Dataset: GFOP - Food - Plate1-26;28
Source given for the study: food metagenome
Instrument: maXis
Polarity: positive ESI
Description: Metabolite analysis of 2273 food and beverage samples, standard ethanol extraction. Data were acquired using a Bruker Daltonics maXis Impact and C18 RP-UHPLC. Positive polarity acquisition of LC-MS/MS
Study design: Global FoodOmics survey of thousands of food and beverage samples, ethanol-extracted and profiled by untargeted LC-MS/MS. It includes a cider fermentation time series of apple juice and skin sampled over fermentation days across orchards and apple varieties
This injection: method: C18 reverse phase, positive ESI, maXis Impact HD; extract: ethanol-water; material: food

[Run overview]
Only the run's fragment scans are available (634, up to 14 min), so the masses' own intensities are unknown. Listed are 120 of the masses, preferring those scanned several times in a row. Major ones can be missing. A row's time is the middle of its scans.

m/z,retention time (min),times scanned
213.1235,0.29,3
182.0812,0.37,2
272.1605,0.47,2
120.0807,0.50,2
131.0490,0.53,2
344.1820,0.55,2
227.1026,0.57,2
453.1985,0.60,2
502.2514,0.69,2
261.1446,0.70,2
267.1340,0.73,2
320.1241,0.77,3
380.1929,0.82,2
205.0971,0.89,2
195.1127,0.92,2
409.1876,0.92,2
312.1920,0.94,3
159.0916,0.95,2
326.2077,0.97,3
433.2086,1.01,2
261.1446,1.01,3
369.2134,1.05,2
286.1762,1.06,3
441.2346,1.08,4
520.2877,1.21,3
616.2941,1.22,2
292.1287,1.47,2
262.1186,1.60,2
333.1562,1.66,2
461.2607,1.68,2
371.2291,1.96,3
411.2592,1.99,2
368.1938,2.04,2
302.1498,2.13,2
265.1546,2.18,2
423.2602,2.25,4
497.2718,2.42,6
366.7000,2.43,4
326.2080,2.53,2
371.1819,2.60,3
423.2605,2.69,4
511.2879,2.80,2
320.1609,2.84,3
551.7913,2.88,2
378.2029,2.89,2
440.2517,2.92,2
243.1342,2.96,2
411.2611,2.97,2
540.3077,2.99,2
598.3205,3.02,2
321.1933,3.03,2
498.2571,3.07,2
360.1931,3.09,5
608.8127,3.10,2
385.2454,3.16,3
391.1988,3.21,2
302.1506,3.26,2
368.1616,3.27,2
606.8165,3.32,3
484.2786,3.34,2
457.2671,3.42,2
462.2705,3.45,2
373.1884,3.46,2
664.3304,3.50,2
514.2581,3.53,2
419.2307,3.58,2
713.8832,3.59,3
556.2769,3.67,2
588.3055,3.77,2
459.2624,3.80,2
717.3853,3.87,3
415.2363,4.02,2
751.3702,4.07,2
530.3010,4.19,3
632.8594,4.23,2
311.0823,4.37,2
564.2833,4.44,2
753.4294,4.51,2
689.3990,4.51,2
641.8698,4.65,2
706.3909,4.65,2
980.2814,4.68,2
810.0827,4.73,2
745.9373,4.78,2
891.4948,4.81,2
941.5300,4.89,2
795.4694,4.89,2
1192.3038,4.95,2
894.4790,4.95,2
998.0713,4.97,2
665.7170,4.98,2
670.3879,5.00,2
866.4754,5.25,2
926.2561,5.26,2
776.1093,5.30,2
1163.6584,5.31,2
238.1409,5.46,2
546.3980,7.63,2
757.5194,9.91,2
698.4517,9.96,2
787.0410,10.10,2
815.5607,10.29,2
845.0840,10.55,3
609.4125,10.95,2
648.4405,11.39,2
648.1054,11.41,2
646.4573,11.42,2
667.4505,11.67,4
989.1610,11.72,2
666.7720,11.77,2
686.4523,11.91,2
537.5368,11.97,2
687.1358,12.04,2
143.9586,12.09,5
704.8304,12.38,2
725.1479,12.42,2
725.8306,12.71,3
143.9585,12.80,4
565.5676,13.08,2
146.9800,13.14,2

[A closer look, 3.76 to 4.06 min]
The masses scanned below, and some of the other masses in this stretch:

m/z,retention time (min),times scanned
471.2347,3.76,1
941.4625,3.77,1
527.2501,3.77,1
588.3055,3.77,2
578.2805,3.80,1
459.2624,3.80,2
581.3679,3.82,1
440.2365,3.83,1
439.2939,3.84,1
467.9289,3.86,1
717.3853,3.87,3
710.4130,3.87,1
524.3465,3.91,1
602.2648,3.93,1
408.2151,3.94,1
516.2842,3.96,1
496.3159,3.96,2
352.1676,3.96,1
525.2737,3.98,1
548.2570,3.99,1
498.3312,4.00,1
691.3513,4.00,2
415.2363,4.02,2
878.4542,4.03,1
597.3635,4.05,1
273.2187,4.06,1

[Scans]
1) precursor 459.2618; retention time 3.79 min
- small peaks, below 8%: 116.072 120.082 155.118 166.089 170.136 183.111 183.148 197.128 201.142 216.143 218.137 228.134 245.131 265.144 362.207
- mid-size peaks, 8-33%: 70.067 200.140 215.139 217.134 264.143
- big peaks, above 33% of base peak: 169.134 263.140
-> Likely formula C24H34N4O5 ([M+H]+, ion C24H35N4O5+). A better scan would help confirm this. Confidence 0.85.
Annotated peaks:
- 70.067: C4H8N+
- 169.134: C9H17N2O+
- 197.128: C10H17N2O2+
- 200.140: C9H18N3O2+
- 215.139: C10H19N2O3+
- 217.134: C13H17N2O+
Possible structures for C24H34N4O5 [M+H]+ (probability):
- CC(C)C(N)C(=O)N1CCCC1C(=O)N1CCCC1C(=O)NC(Cc1ccccc1)C(=O)O (in silico) 12%
- none of these 88%

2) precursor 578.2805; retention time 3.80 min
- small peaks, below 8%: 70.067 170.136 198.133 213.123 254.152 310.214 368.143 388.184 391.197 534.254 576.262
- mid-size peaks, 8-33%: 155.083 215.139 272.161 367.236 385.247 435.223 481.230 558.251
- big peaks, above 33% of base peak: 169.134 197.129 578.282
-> Likely formula C27H39N5O9 ([M+H]+, ion C27H40N5O9+). A better scan would help confirm this. Confidence 0.78.
Annotated peaks:
- 70.067: C4H8N+
- 155.083: C7H11N2O2+
- 169.134: C9H17N2O+
- 197.129: C10H17N2O2+
- 213.123: C10H17N2O3+
- 215.139: C10H19N2O3+
- 481.230: C22H33N4O8+ (loss of C5H7NO)
- 534.254: C25H36N5O8+ (loss of C2H4O)
- 578.282: C27H40N5O9+ precursor
Possible structures for C27H39N5O9 [M+H]+ (probability):
- CCC(C)C(NC(=O)C(CO)NC(=O)C(Cc1ccccc1)NC(=O)C1CCCN1)C(=O)NC(CC(=O)O)C(=O)O (in silico) 8%
- CC(C)CC(NC(=O)C(CO)NC(=O)C(Cc1ccccc1)NC(=O)C1CCCN1)C(=O)NC(CC(=O)O)C(=O)O (in silico) 3%
- none of these 89%

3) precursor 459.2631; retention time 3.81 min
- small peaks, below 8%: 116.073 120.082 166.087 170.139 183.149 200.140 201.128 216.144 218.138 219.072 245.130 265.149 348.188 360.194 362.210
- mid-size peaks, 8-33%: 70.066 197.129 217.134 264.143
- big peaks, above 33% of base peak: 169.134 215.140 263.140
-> Likely formula C24H34N4O5 ([M+H]+, ion C24H35N4O5+). A better scan would help confirm this. Confidence 0.85.
Annotated peaks:
- 70.066: C4H8N+
- 120.082: C8H10N+
- 169.134: C9H17N2O+
- 197.129: C10H17N2O2+
- 215.140: C10H19N2O3+
- 217.134: C13H17N2O+
Possible structures for C24H34N4O5 [M+H]+ (probability):
- CC(C)C(N)C(=O)N1CCCC1C(=O)N1CCCC1C(=O)NC(Cc1ccccc1)C(=O)O (in silico) 12%
- none of these 88%

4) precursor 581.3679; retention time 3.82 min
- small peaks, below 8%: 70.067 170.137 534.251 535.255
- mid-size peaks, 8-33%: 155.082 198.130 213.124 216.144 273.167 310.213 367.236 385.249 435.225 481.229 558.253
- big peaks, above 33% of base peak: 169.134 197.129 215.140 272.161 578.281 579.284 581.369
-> Ion formula probably C28H49N6O7+. Confidence 0.56.
Annotated peaks:
- 70.067: C4H8N+
- 155.082: C7H11N2O2+
- 169.134: C9H17N2O+
- 197.129: C10H17N2O2+
- 213.124: C10H17N2O3+
- 215.140: C10H19N2O3+
- 367.236: C18H31N4O4+
- 385.249: C23H33N2O3+ (loss of C5H16N4O4)
- 435.225: C21H31N4O6+ (loss of C7H18N2O)
- 581.369: C28H49N6O7+ precursor
Possible structures for C28H48N6O7 [M+H]+ (probability):
- CC(C)CC(NC(=O)C(NC(=O)C1CCCN1)C(C)C)C(=O)NCC(=O)N1CCCC1C(=O)NC(C(=O)O)C(C)C 34%
- none of these 66%

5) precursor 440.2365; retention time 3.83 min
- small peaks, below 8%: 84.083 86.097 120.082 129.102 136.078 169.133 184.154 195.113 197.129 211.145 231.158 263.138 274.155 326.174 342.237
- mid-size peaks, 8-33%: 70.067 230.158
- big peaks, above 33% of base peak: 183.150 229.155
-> Fragments with one fitting formula: 70.067 C4H8N+. Tentative formulas, best first: C25H34N3O2S+, score 0.32. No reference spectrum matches.

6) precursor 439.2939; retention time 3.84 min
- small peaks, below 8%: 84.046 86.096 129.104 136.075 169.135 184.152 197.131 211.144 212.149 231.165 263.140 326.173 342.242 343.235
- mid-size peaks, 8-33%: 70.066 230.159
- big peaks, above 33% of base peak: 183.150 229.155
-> Likely formula C22H38N4O5 ([M+H]+, ion C22H39N4O5+). Confidence 0.92. Likely class: Polypeptides.
Annotated peaks:
- 70.066: C4H8N+
- 183.150: C10H19N2O+
- 211.144: C11H19N2O2+
- 229.155: C11H21N2O3+
Possible structures for C22H38N4O5 [M+H]+ (probability):
- CC(C)CC(N)C(=O)N1CCCC1C(=O)N1CCCC1C(=O)NC(CC(C)C)C(=O)O 13%
- CCC(C)C(N)C(=O)N1CCCC1C(=O)N1CCCC1C(=O)NC(CC(C)C)C(=O)O (in silico) 6%
- CCC(C)C(N)C(=O)N1CCCC1C(=O)N1CCCC1C(=O)NC(C(=O)O)C(C)CC (in silico) 5%
- CCC(C)C(NC(=O)C1CCCN1C(=O)C1CCCN1C(=O)C(N)CC(C)C)C(=O)O (in silico) 4%
- none of these 72%

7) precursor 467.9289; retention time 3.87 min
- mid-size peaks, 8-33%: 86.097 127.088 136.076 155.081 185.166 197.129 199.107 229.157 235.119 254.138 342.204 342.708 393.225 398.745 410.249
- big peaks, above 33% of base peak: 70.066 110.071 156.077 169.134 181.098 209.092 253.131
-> Fragments with one fitting formula: 127.088 C6H11N2O+, 86.097 C5H12N+, 70.066 C4H8N+. No formula scored well. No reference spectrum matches.

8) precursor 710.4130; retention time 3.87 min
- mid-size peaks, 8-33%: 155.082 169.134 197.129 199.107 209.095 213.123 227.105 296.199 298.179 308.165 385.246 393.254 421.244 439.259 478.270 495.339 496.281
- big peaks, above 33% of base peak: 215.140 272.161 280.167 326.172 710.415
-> [M+H]+ of C33H55N7O10; a weak lead is CC(C)CC(NC(=O)C(NC(=O)C1CCCN1C(=O)C(N)CCC(=O)O)C(C)C)C(=O)NCC(=O)N1CCCC1C(=O)NC(C(=O)O)C(C)C or something close to it. Confidence 0.64.
Annotated peaks:
- 155.082: C7H11N2O2+
- 169.134: C9H17N2O+
- 197.129: C10H17N2O2+
- 199.107: C9H15N2O3+
- 209.095: C15H13O+
- 213.123: C10H17N2O3+
- 215.140: C10H19N2O3+
- 710.415: C33H56N7O10+ precursor

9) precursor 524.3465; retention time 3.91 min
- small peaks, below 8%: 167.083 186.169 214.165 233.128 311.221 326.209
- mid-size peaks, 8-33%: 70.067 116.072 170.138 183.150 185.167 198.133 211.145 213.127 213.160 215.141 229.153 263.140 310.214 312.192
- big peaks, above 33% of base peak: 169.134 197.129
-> Likely formula C26H45N5O6 ([M+H]+, ion C26H46N5O6+). Confidence 0.98. Likely class: Polypeptides.
Annotated peaks:
- 70.067: C4H8N+
- 116.072: C5H10NO2+
- 167.083: C8H11N2O2+
- 169.134: C9H17N2O+
- 183.150: C10H19N2O+
- 185.167: C10H21N2O+
- 197.129: C10H17N2O2+
- 211.145: C11H19N2O2+
- 213.127: C15H17O+
- 213.160: C11H21N2O2+
- 229.153: C11H21N2O3+
- 233.128: C13H17N2O2+
- 310.214: C16H28N3O3+
- 312.192: C15H26N3O4+
- 326.209: C16H28N3O4+ (loss of C10H18N2O2)
Possible structures for C26H45N5O6 [M+H]+ (probability):
- CC(C)CC(NC(=O)C(N)C(C)C)C(=O)N1CCCC1C(=O)NC(C(=O)N1CCCC1C(=O)O)C(C)C 45%
- CCC(C)C(NC(=O)C(N)C(C)C)C(=O)N1CCCC1C(=O)NC(C(=O)N1CCCC1C(=O)O)C(C)C (in silico) 5%
- none of these 50%

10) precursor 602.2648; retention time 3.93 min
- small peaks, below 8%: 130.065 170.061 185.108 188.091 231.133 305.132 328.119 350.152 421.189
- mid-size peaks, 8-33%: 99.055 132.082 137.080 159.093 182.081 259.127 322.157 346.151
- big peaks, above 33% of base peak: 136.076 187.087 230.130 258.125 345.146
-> Ion formula probably C32H36N5O7+. Confidence 0.52.
Annotated peaks:
- 99.055: C4H7N2O+
- 130.065: C9H8N+
- 132.082: C9H10N+
- 136.076: C8H10NO+
- 159.093: C10H11N2+
- 182.081: C9H12NO3+
- 187.087: C11H11N2O+
- 230.130: C13H16N3O+
Possible structures for C32H35N5O7 [M+H]+ (probability):
- CC(N)C(=O)NC(Cc1c[nH]c2ccccc12)C(=O)NC(Cc1ccc(O)cc1)C(=O)NC(Cc1ccc(O)cc1)C(=O)O (in silico) 10%
- none of these 90%

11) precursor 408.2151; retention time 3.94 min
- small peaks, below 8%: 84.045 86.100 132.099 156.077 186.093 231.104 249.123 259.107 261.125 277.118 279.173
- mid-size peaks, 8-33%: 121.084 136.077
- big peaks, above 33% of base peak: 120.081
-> Likely formula C20H29N3O6 ([M+H]+, ion C20H30N3O6+). Confidence 0.98. Likely class: Carboxylic acids and derivatives.
Annotated peaks:
- 84.045: C4H6NO+
- 120.081: C8H10N+
- 136.077: C8H10NO+
- 186.093: C12H12NO+
- 249.123: C13H17N2O3+ (loss of C7H13NO3)

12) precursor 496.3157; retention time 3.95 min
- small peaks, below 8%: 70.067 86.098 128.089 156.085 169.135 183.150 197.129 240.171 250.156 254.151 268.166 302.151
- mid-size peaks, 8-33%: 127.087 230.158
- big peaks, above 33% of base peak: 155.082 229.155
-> Ion formula probably C24H42N5O6+. Confidence 0.75.
Annotated peaks:
- 70.067: C4H8N+
- 127.087: C6H11N2O+
- 155.082: C7H11N2O2+
- 183.150: C10H19N2O+
- 229.155: C11H21N2O3+
- 240.171: C12H22N3O2+

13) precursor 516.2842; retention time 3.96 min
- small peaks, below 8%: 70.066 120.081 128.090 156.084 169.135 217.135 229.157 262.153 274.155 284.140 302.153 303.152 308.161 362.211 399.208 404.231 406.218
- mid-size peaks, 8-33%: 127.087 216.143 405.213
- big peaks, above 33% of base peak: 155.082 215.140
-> Likely formula C26H37N5O6 ([M+H]+, ion C26H38N5O6+). Confidence 0.96.
Annotated peaks:
- 70.066: C4H8N+
- 120.081: C8H10N+
- 127.087: C6H11N2O+
- 155.082: C7H11N2O2+
- 215.140: C10H19N2O3+
- 217.135: C13H17N2O+
- 284.140: C16H18N3O2+
- 302.153: C16H20N3O3+
Possible structures for C26H37N5O6 [M+H]+ (probability):
- CC(C)C(NC(=O)C1CCCN1C(=O)C(Cc1ccccc1)NC(=O)C1CCCN1C(=O)CN)C(=O)O (in silico) 20%
- none of these 80%

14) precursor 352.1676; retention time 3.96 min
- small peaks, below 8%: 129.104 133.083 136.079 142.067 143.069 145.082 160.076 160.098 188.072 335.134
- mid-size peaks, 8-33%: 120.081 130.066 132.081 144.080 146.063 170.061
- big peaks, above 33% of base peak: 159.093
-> Trp-Phe, C20H21N3O3, [M+H]+, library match (level 2). SMILES c1ccccc1CC(NC(=O)C(N)Cc1c[nH]c2ccccc12)C(=O)O.
Annotated peaks:
- 120.081: C8H10N+ phenylalanine immonium
- 130.066: C9H8N+ indolylmethyl (quinolinium)
- 132.081: C9H10N+ (piece *Cc1c[nH]c2ccccc12)
- 142.067: C10H8N+
- 144.080: C10H10N+
- 159.093: C10H11N2+ tryptophan immonium
- 170.061: C11H8NO+ (loss of C9H14N2O2)

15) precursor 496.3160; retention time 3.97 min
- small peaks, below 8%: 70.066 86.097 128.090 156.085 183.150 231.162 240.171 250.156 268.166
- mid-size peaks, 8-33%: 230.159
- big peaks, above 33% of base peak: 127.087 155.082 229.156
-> Ion formula probably C24H42N5O6+. Confidence 0.75.
Annotated peaks:
- 70.066: C4H8N+
- 127.087: C6H11N2O+
- 155.082: C7H11N2O2+
- 240.171: C12H22N3O2+

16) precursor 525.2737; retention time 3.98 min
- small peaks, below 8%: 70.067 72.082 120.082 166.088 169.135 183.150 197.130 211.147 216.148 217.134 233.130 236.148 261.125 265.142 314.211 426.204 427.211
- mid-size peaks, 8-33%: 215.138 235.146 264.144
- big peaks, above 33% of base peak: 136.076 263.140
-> The ion is C28H37N4O6+. Confidence 1.00. Likely class: Carboxylic acids and derivatives.
Annotated peaks:
- 70.067: C4H8N+
- 136.076: C8H10NO+
- 169.135: C9H17N2O+
- 183.150: C10H19N2O+
- 197.130: C10H17N2O2+
- 215.138: C10H19N2O3+

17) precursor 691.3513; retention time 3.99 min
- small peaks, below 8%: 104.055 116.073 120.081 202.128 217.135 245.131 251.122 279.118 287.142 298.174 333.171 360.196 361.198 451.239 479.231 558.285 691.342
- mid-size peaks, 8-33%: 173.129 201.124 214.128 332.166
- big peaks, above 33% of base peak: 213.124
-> Likely formula C33H50N6O8S ([M+H]+, ion C33H51N6O8S+). Confidence 0.88.
Annotated peaks:
- 173.129: C8H17N2O2+
- 201.124: C9H17N2O3+
- 213.124: C10H17N2O3+
- 691.342: C33H51N6O8S+ precursor
Possible structures for C33H50N6O8S [M+H]+ (probability):
- CSCCC(NC(=O)C(NC(=O)C(N)C(C)O)C(C)C)C(=O)NC(Cc1ccccc1)C(=O)N1CCCC1C(=O)N1CCCC1C(=O)O (in silico) 15%
- none of these 85%

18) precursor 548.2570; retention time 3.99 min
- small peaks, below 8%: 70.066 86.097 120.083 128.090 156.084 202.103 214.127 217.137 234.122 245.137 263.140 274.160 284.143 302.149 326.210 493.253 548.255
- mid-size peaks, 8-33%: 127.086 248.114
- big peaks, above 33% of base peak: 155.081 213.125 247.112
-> Likely formula C26H37N5O6S ([M+H]+, ion C26H38N5O6S+). Confidence 0.95.
Annotated peaks:
- 70.066: C4H8N+
- 120.083: C5H14NS+
- 127.086: C6H11N2O+
- 155.081: C7H11N2O2+
- 213.125: C10H17N2O3+
- 217.137: C10H21N2OS+
- 493.253: C24H37N4O5S+ (loss of C2HNO)
- 548.255: C26H38N5O6S+ precursor
Possible structures for C26H37N5O6S [M+H]+ (probability):
- CSCCC(NC(=O)C1CCCN1C(=O)C(Cc1ccccc1)NC(=O)C1CCCN1C(=O)CN)C(=O)O (in silico) 22%
- none of these 78%

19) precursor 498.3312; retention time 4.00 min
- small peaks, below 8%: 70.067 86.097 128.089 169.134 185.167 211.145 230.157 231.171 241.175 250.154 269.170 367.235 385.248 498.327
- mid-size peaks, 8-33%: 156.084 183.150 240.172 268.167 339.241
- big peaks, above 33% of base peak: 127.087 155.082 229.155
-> Likely formula C24H43N5O6 ([M+H]+, ion C24H44N5O6+). Confidence 0.96. Likely class: Polypeptides.
Annotated peaks:
- 70.067: C4H8N+
- 86.097: C5H12N+
- 127.087: C6H11N2O+
- 155.082: C7H11N2O2+
- 169.134: C9H17N2O+
- 183.150: C10H19N2O+
- 211.145: C11H19N2O2+
- 229.155: C11H21N2O3+
- 498.327: C24H44N5O6+ precursor

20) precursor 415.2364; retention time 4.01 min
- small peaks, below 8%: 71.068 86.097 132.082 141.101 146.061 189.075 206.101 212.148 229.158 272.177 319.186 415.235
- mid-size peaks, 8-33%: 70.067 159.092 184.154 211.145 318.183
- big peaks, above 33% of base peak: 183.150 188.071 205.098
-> Likely formula C22H30N4O4 ([M+H]+, ion C22H31N4O4+). Confidence 0.96.
Annotated peaks:
- 70.067: C4H8N+
- 86.097: C5H12N+
- 146.061: C9H8NO+
- 159.092: C10H11N2+
- 183.150: C10H19N2O+
- 188.071: C11H10NO2+
- 205.098: C11H13N2O2+
- 211.145: C11H19N2O2+
- 318.183: C17H24N3O3+ (loss of C5H7NO)
- 415.235: C22H31N4O4+ precursor
Possible structures for C22H30N4O4 [M+H]+ (probability):
- CC(C)CC(NC(=O)C1CCCN1)C(=O)NC(Cc1c[nH]c2ccccc12)C(=O)O 23%
- CCC(C)C(NC(=O)C1CCCN1)C(=O)NC(Cc1c[nH]c2ccccc12)C(=O)O 10%
- none of these 67%

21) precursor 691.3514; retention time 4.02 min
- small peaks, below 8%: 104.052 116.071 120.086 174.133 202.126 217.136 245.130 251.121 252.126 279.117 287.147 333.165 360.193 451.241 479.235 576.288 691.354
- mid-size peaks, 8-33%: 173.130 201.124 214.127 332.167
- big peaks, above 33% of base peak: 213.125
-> Likely formula C33H50N6O8S ([M+H]+, ion C33H51N6O8S+). Confidence 0.88.
Annotated peaks:
- 173.130: C8H17N2O2+
- 201.124: C9H17N2O3+
- 691.354: C33H51N6O8S+ precursor
Possible structures for C33H50N6O8S [M+H]+ (probability):
- CSCCC(NC(=O)C(NC(=O)C(N)C(C)O)C(C)C)C(=O)NC(Cc1ccccc1)C(=O)N1CCCC1C(=O)N1CCCC1C(=O)O (in silico) 15%
- none of these 85%

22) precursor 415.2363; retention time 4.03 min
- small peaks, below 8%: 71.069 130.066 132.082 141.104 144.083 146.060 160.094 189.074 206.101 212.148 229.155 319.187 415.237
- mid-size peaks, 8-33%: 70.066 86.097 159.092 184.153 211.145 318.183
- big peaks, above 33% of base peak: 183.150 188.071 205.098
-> [M+H]+ of C22H30N4O4; a weak lead is CC(C)CC(NC(=O)C1CCCN1)C(=O)NC(Cc1c[nH]c2ccccc12)C(=O)O or something close to it. Confidence 0.52.
Annotated peaks:
- 70.066: C4H8N+
- 86.097: C5H12N+
- 146.060: C9H8NO+
- 159.092: C10H11N2+
- 183.150: C10H19N2O+
- 188.071: C11H10NO2+
- 205.098: C11H13N2O2+
- 211.145: C11H19N2O2+
- 318.183: C17H24N3O3+ (loss of C5H7NO)
- 415.237: C22H31N4O4+ precursor
Possible structures for C22H30N4O4 [M+H]+ (probability):
- CC(C)CC(NC(=O)C1CCCN1)C(=O)NC(Cc1c[nH]c2ccccc12)C(=O)O 27%
- CCC(C)C(NC(=O)C1CCCN1)C(=O)NC(Cc1c[nH]c2ccccc12)C(=O)O 20%
- none of these 53%

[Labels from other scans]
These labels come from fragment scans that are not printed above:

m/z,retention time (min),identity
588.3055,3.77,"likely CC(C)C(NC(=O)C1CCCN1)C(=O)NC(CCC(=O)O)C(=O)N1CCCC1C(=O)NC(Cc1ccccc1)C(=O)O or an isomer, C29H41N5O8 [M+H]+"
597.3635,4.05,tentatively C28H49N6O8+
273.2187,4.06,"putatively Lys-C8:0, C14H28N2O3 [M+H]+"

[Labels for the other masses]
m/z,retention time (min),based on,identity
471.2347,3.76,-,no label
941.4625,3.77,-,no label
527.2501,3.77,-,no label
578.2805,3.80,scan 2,probably C27H39N5O9 [M+H]+
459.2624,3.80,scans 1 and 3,probably C24H34N4O5 [M+H]+
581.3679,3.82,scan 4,tentatively C28H49N6O7+
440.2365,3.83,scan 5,no label
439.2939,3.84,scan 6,probably C22H38N4O5 [M+H]+
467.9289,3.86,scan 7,no label
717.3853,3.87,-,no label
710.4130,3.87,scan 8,"tentatively CC(C)CC(NC(=O)C(NC(=O)C1CCCN1C(=O)C(N)CCC(=O)O)C(C)C)C(=O)NCC(=O)N1CCCC1C(=O)NC(C(=O)O)C(C)C or an isomer, C33H55N7O10 [M+H]+"
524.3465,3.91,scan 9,probably C26H45N5O6 [M+H]+
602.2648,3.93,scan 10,tentatively C32H36N5O7+
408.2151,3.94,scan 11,probably C20H29N3O6 [M+H]+
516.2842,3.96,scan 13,probably C26H37N5O6 [M+H]+
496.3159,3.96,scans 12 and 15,tentatively C24H42N5O6+
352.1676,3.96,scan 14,"putatively Trp-Phe, C20H21N3O3 [M+H]+"
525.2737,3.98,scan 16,C28H37N4O6+
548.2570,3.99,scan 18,probably C26H37N5O6S [M+H]+
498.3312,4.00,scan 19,probably C24H43N5O6 [M+H]+
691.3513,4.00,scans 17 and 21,probably C33H50N6O8S [M+H]+
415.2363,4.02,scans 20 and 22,"tentatively CC(C)CC(NC(=O)C1CCCN1)C(=O)NC(Cc1c[nH]c2ccccc12)C(=O)O or an isomer, C22H30N4O4 [M+H]+"
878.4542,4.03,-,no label